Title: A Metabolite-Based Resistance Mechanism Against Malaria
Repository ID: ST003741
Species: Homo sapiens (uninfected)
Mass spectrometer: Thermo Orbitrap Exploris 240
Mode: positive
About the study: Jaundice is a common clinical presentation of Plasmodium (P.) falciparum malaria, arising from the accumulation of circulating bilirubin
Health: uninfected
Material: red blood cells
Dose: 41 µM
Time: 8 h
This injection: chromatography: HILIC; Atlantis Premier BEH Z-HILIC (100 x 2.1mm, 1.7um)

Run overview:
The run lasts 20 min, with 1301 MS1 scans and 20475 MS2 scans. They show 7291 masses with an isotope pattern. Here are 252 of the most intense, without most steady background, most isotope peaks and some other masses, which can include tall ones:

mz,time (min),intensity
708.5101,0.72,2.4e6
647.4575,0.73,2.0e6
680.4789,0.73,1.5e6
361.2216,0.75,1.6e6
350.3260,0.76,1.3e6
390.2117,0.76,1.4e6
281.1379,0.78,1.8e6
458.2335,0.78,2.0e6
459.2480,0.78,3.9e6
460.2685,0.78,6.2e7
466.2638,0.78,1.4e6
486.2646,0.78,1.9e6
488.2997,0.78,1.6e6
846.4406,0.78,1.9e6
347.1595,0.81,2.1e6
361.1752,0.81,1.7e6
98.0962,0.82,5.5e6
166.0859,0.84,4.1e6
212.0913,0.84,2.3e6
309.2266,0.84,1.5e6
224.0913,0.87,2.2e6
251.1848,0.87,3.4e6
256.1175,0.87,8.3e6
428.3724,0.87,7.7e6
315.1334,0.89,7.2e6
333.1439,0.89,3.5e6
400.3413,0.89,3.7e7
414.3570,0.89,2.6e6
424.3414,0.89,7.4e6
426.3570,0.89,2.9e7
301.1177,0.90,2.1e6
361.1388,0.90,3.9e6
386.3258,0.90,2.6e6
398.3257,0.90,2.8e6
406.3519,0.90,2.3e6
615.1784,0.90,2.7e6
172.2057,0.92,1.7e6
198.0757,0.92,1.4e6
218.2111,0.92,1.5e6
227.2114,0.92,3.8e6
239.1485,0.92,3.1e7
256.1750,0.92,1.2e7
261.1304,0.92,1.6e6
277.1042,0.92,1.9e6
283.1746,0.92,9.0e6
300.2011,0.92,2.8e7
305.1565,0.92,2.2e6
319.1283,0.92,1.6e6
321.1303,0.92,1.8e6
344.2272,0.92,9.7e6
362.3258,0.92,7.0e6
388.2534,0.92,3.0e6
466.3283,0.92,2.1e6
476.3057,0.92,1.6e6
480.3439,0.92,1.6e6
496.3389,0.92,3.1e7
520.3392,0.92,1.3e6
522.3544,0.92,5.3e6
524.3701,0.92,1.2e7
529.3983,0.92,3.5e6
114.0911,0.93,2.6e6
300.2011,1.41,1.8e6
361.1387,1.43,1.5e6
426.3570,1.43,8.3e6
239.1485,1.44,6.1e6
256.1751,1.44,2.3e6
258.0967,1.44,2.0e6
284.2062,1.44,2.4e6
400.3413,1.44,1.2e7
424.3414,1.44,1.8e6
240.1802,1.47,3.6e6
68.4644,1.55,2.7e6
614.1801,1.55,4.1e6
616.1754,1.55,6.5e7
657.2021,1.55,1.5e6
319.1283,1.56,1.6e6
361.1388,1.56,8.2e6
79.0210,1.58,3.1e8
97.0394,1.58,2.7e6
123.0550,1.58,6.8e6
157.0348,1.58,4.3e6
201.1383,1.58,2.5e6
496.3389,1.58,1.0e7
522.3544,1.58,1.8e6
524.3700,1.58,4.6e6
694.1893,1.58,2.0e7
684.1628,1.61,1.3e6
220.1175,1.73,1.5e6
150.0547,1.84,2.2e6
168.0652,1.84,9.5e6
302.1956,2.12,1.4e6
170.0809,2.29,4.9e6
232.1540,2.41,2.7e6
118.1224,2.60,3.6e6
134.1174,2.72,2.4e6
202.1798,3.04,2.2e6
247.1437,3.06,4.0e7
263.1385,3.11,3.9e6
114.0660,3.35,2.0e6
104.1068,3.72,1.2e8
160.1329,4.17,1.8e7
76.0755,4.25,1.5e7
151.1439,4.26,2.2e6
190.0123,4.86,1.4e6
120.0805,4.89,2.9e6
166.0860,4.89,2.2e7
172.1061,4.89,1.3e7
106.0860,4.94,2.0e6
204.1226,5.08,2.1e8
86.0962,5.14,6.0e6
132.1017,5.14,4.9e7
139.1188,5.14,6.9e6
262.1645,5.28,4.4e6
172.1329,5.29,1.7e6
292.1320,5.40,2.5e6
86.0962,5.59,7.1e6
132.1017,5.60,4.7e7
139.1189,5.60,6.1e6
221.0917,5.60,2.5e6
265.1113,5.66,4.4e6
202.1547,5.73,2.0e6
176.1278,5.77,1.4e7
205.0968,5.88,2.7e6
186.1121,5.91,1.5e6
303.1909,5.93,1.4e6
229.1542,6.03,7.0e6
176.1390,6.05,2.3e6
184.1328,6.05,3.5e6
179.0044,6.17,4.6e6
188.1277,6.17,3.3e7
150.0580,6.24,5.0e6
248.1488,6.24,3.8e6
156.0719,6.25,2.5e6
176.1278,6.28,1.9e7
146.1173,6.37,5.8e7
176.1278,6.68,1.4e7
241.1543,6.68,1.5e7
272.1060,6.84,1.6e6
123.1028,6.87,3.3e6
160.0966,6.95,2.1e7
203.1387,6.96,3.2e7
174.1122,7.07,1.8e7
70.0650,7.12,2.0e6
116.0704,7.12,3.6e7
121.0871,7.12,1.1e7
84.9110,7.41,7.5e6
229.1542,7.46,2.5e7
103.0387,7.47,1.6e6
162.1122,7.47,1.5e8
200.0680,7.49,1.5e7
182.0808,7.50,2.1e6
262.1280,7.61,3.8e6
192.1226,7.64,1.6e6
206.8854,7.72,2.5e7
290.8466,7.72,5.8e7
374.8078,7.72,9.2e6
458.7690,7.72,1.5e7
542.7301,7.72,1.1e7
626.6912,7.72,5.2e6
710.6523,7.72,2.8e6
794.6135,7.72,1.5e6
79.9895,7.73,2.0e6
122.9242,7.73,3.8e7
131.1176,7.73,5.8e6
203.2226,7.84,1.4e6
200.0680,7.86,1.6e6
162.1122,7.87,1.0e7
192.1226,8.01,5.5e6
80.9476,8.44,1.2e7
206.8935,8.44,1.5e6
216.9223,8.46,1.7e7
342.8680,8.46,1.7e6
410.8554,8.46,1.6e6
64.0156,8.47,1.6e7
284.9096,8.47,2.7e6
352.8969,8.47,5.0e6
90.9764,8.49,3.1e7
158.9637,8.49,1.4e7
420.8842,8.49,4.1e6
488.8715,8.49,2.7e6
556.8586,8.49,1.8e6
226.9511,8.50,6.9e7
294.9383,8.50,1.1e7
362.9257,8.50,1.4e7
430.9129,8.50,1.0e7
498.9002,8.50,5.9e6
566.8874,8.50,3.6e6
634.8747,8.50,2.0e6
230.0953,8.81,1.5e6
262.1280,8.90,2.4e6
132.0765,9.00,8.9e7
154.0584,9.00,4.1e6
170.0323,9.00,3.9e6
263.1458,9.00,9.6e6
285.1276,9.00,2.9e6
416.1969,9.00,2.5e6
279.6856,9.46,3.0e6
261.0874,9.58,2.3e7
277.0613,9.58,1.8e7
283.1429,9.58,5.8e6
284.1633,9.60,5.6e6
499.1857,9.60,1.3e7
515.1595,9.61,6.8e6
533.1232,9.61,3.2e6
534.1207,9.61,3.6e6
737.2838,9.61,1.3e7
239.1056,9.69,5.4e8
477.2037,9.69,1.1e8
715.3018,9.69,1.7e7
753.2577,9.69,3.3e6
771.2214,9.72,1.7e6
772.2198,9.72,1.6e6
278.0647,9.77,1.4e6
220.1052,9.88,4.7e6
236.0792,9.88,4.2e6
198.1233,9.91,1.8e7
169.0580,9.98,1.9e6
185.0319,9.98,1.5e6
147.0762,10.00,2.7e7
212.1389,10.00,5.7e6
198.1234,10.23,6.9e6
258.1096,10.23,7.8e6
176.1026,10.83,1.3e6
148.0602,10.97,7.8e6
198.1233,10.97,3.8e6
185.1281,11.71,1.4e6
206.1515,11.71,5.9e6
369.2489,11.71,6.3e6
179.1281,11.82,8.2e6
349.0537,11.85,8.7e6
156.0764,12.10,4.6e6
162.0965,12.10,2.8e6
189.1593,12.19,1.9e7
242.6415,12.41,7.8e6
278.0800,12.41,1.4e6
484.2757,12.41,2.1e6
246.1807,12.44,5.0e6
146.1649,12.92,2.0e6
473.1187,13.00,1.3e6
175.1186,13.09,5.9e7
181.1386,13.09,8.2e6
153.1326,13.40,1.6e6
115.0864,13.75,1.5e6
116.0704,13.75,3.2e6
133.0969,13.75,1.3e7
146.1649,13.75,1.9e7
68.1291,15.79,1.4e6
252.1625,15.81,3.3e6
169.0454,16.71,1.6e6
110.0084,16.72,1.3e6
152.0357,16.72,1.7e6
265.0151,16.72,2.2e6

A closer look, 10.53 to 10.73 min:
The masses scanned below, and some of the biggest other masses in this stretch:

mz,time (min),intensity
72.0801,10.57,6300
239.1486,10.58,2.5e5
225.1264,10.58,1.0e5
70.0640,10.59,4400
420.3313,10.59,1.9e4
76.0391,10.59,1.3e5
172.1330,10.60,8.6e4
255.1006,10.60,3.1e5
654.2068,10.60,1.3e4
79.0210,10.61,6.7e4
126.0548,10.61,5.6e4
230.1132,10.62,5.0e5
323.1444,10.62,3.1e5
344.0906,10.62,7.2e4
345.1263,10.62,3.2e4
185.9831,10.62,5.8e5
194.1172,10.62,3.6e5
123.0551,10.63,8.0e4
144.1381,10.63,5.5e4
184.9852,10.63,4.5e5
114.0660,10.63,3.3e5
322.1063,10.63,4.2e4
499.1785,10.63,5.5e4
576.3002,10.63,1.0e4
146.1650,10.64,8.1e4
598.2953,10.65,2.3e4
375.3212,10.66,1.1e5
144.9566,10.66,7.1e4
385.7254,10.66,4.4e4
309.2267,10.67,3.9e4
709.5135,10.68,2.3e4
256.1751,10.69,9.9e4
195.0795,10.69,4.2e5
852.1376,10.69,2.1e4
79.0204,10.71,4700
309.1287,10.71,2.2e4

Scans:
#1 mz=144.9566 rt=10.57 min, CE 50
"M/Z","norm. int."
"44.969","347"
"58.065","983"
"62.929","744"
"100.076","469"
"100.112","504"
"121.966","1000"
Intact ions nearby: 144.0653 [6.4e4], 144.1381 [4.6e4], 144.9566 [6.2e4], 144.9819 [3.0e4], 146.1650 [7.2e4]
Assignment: Likely inorganic or metal-containing ion. The spectrum may be mixed.

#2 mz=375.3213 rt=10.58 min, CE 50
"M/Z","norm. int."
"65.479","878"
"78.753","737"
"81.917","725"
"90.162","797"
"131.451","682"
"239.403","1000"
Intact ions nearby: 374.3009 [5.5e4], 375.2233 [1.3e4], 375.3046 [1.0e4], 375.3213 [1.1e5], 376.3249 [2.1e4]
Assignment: Ion formula probably C20H43N2O4+. A better scan would help confirm this. Much of the strong signal is not assigned to this ion.

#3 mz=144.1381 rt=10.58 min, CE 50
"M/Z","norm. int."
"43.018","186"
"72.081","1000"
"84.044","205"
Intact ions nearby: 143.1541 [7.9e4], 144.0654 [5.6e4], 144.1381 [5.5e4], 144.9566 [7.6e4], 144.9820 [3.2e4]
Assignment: C8H18NO+; most likely C8H17NO as [M+H]+. No structure assigned. The spectrum may be mixed.
Annotated peaks:
72.081 = C4H10N+ loss of C4H8O
43.018 = C2H3O+ loss of C6H15N

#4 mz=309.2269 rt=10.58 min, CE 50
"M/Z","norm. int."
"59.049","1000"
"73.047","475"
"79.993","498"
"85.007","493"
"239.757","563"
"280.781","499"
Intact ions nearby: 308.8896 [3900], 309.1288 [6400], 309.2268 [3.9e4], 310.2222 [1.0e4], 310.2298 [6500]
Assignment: Ion formula probably C15H33O6+. A better scan would help confirm this. Much of the strong signal is not assigned to this ion.

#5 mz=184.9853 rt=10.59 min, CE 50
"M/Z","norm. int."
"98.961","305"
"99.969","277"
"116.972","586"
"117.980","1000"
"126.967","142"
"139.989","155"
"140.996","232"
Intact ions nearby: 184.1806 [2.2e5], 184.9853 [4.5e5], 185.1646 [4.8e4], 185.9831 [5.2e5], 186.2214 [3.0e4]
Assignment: Likely inorganic or metal-containing ion.

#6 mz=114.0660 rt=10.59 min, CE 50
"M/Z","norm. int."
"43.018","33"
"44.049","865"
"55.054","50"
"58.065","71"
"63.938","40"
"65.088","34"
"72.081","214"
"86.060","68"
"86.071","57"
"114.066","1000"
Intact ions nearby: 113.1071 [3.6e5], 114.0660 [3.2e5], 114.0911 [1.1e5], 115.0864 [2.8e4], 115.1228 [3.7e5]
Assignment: [M+H]+ of C4H7N3O, probably Creatinine, CN1CC(=O)NC1=N.
Candidates for C4H7N3O [M+H]+, with the chance of each:
Creatinine, CN1CC(=O)NC1=N 87%
other 13%
Annotated peaks:
114.066 = C4H8N3O+ (precursor)
86.071 = C3H8N3+ loss of CO
58.065 = C3H8N+ loss of CN2O
44.049 = C2H6N+ loss of C2H2N2O

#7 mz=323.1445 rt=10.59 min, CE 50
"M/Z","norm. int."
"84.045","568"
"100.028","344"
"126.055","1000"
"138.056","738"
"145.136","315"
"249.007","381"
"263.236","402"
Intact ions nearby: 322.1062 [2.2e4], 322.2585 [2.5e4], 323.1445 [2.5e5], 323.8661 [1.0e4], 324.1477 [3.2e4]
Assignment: The ion is C12H23N2O8+. A better scan would help confirm this.

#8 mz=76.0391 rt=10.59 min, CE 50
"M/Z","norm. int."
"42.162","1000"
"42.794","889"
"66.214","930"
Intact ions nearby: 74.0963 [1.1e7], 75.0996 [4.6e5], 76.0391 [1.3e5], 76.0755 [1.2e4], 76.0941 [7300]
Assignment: Ion formula probably C2H6NO2+. A better scan would help confirm this. Much of the strong signal is not assigned to this ion.

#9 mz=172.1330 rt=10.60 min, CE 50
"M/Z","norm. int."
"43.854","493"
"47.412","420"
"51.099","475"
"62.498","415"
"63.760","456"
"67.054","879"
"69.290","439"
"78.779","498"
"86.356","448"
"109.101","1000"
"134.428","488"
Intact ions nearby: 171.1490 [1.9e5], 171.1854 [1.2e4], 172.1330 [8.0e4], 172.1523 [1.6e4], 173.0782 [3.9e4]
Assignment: The ion is C9H18NO2+. Much of the strong signal is not assigned to this ion.

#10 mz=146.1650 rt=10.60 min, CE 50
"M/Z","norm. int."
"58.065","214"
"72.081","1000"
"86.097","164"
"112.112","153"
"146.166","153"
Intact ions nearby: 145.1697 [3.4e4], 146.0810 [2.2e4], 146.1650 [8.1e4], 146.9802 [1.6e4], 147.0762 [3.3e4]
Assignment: [M+H]+ of C7H19N3; probably spermidine, NCCCCNCCCN or a near isomer.
Candidates for C7H19N3 [M+H]+, with the chance of each:
spermidine, NCCCCNCCCN 48%
other 52%
Annotated peaks:
146.166 = C7H20N3+ (precursor)
86.097 = C5H12N+ loss of C2H8N2
72.081 = C4H10N+ loss of C3H10N2
58.065 = C3H8N+ loss of C4H12N2

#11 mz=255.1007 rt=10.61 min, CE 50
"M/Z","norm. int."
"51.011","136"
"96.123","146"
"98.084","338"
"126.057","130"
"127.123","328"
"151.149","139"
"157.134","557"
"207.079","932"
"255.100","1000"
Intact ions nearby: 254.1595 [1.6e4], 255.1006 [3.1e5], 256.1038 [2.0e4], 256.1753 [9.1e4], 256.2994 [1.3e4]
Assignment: Ion formula probably C8H19N2O5S+. A better scan would help confirm this.
Annotated peaks:
255.100 = C8H19N2O5S+ (precursor)
207.079 = C7H15N2O3S+ loss of CH4O2
157.134 = C8H17N2O+ loss of H2O4S
127.123 = C7H15N2+ loss of CH4O5S
51.011 = C3HN+•

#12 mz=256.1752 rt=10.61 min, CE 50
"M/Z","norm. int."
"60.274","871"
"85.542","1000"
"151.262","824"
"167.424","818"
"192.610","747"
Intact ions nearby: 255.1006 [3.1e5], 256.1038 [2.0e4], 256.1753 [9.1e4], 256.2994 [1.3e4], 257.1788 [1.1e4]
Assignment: The ion is C10H26NO6+. Another ion of the same compound would help confirm this. Much of the strong signal is not assigned to this ion.

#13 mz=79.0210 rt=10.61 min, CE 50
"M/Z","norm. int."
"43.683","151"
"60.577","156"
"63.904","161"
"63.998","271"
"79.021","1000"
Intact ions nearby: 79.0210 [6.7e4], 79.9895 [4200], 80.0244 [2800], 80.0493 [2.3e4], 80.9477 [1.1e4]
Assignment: The ion is C2H7OS+. A better scan would help confirm this.

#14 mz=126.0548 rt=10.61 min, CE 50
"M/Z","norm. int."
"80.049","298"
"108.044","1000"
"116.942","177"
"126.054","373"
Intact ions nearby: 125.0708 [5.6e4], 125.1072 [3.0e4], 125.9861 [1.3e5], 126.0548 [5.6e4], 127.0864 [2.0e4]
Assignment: C6H8NO2+; most likely C6H7NO2 as [M+H]+. No structure assigned. The spectrum may be mixed.
Annotated peaks:
126.054 = C6H8NO2+ (precursor)
108.044 = C6H6NO+ loss of H2O
80.049 = C5H6N+ loss of CH2O2

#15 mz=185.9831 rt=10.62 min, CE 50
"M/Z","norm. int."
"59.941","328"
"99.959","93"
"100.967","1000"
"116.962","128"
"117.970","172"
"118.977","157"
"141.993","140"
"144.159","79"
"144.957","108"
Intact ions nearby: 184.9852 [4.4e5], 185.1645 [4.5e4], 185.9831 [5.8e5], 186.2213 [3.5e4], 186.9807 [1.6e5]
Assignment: Likely inorganic or metal-containing ion.

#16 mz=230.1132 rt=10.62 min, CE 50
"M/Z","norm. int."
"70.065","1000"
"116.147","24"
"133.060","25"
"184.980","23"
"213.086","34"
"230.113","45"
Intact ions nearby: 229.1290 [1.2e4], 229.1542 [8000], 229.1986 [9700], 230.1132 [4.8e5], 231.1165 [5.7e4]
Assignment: [M+H]+ of C9H15N3O4; a weak lead is prolylasparagine, NC(=O)CC(NC(=O)C1CCCN1)C(=O)O or something close to it.
Annotated peaks:
230.113 = C9H16N3O4+ (precursor)
70.065 = C4H8N+ loss of C5H8N2O4

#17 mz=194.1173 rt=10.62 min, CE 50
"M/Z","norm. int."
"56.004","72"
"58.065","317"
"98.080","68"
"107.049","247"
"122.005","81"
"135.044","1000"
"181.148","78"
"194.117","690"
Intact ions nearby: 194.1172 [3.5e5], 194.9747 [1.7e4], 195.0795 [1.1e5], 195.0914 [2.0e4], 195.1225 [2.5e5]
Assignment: Neutral losses: C3H9N to 135.044. Formula: undetermined. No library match.

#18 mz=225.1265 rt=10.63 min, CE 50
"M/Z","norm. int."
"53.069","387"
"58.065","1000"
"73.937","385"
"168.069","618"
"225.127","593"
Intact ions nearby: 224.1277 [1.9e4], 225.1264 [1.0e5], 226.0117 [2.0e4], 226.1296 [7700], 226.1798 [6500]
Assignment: Ion formula probably C8H21N2O3S+.
Annotated peaks:
225.127 = C8H21N2O3S+ (precursor)
168.069 = C5H14NO3S+ loss of C3H7N
58.065 = C3H8N+ loss of C5H13NO3S

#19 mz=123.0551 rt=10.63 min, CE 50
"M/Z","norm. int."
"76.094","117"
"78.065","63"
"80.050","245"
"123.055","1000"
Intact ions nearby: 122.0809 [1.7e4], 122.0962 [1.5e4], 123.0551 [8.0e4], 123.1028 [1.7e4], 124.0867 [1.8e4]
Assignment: C6H7N2O+; most likely C6H6N2O as [M+H]+. No structure assigned.
Candidates for C6H6N2O [M+H]+, with the chance of each:
Nicotinamide, NC(=O)c1cccnc1 43%
Isonicotinamide, NC(=O)c1ccncc1 8%
4H-pyrrolo[1,2-e][1,2,5]oxadiazine, C1=NOc2cccn2C1 8%
other 41%
Annotated peaks:
123.055 = C6H7N2O+ (precursor)
80.050 = C5H6N+ loss of HNCO

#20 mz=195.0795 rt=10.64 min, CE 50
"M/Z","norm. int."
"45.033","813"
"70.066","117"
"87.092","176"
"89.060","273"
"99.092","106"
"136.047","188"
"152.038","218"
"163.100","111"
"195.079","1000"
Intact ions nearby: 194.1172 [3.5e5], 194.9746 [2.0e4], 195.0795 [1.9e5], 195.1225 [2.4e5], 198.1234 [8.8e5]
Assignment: Tentatively 2-piperazin-1-ylethanesulfonic acid, O=S(=O)(O)CCN1CCNCC1 (C6H14N2O3S, [M+H]+). The spectrum may be mixed.
Candidates for C6H14N2O3S [M+H]+, with the chance of each:
2-piperazin-1-ylethanesulfonic acid, O=S(=O)(O)CCN1CCNCC1 68%
other 32%
Annotated peaks:
195.079 = C6H15N2O3S+ (precursor)
152.038 = C4H10NO3S+ loss of C2H5N
99.092 = C5H11N2+ loss of CH4O3S
89.060 = C4H9O2+ loss of C2H6N2OS
87.092 = C4H11N2+ loss of C2H4O3S
70.066 = C4H8N+ loss of C2H7NO3S
45.033 = C2H5O+ loss of C4H10N2O2S

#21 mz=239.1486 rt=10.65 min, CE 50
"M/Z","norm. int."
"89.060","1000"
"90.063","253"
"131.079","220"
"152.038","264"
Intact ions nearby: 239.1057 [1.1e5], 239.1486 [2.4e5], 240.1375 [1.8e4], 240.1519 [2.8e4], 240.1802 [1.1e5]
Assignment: Tentatively pentaethylene glycol, OCCOCCOCCOCCOCCO (C10H22O6, [M+H]+).
Candidates for C10H22O6 [M+H]+, with the chance of each:
pentaethylene glycol, OCCOCCOCCOCCOCCO 59%
other 41%
Annotated peaks:
89.060 = C4H9O2+ loss of C6H14O4

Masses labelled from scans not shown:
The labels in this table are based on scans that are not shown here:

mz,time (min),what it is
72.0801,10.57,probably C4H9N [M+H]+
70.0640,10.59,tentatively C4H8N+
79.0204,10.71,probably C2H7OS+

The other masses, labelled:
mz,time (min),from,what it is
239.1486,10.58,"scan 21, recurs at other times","tentatively pentaethylene glycol, C10H22O6 [M+H]+, usually a lab contaminant (perhaps background, or a peak's tail)"
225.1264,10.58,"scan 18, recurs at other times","tentatively C8H21N2O3S+ (perhaps background, or a peak's tail)"
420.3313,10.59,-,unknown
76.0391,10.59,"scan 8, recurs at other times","tentatively C2H6NO2+ (the spectrum may be mixed) (perhaps background, or a peak's tail)"
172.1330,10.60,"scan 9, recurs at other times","probably C9H18NO2+ (the spectrum may be mixed) (perhaps background, or a peak's tail)"
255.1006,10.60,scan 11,tentatively C8H19N2O5S+
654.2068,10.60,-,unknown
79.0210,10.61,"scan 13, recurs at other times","probably C2H7OS+ (perhaps background, or a peak's tail)"
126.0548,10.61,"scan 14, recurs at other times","probably C6H7NO2 [M+H]+ (the spectrum may be mixed) (perhaps background, or a peak's tail)"
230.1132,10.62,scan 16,"tentatively prolylasparagine or an isomer, C9H15N3O4 [M+H]+"
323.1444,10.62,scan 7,probably C12H23N2O8+
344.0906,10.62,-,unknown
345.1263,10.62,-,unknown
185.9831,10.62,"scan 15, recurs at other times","probably an inorganic or metal-containing ion (perhaps background, or a peak's tail)"
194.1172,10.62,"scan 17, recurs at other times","unknown (perhaps background, or a peak's tail)"
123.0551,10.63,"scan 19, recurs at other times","probably C6H6N2O [M+H]+ (perhaps background, or a peak's tail)"
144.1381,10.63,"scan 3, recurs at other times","probably C8H17NO [M+H]+ (the spectrum may be mixed) (perhaps background, or a peak's tail)"
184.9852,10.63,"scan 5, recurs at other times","probably an inorganic or metal-containing ion (perhaps background, or a peak's tail)"
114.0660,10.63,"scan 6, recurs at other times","likely Creatinine, C4H7N3O [M+H]+ (perhaps background, or a peak's tail)"
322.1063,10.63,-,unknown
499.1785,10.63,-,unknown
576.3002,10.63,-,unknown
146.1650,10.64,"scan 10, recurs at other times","likely spermidine or an isomer, C7H19N3 [M+H]+ (perhaps background, or a peak's tail)"
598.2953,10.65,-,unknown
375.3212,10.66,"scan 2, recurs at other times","tentatively C20H43N2O4+ (the spectrum may be mixed) (perhaps background, or a peak's tail)"
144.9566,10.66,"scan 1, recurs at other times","probably an inorganic or metal-containing ion (perhaps background, or a peak's tail)"
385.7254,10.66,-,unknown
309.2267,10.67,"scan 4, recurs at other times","tentatively C15H33O6+ (the spectrum may be mixed) (perhaps background, or a peak's tail)"
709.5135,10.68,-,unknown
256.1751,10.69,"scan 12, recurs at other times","probably C10H26NO6+ (the spectrum may be mixed) (perhaps background, or a peak's tail)"
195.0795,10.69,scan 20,"tentatively 2-piperazin-1-ylethanesulfonic acid, C6H14N2O3S [M+H]+ (the spectrum may be mixed), usually a lab contaminant"
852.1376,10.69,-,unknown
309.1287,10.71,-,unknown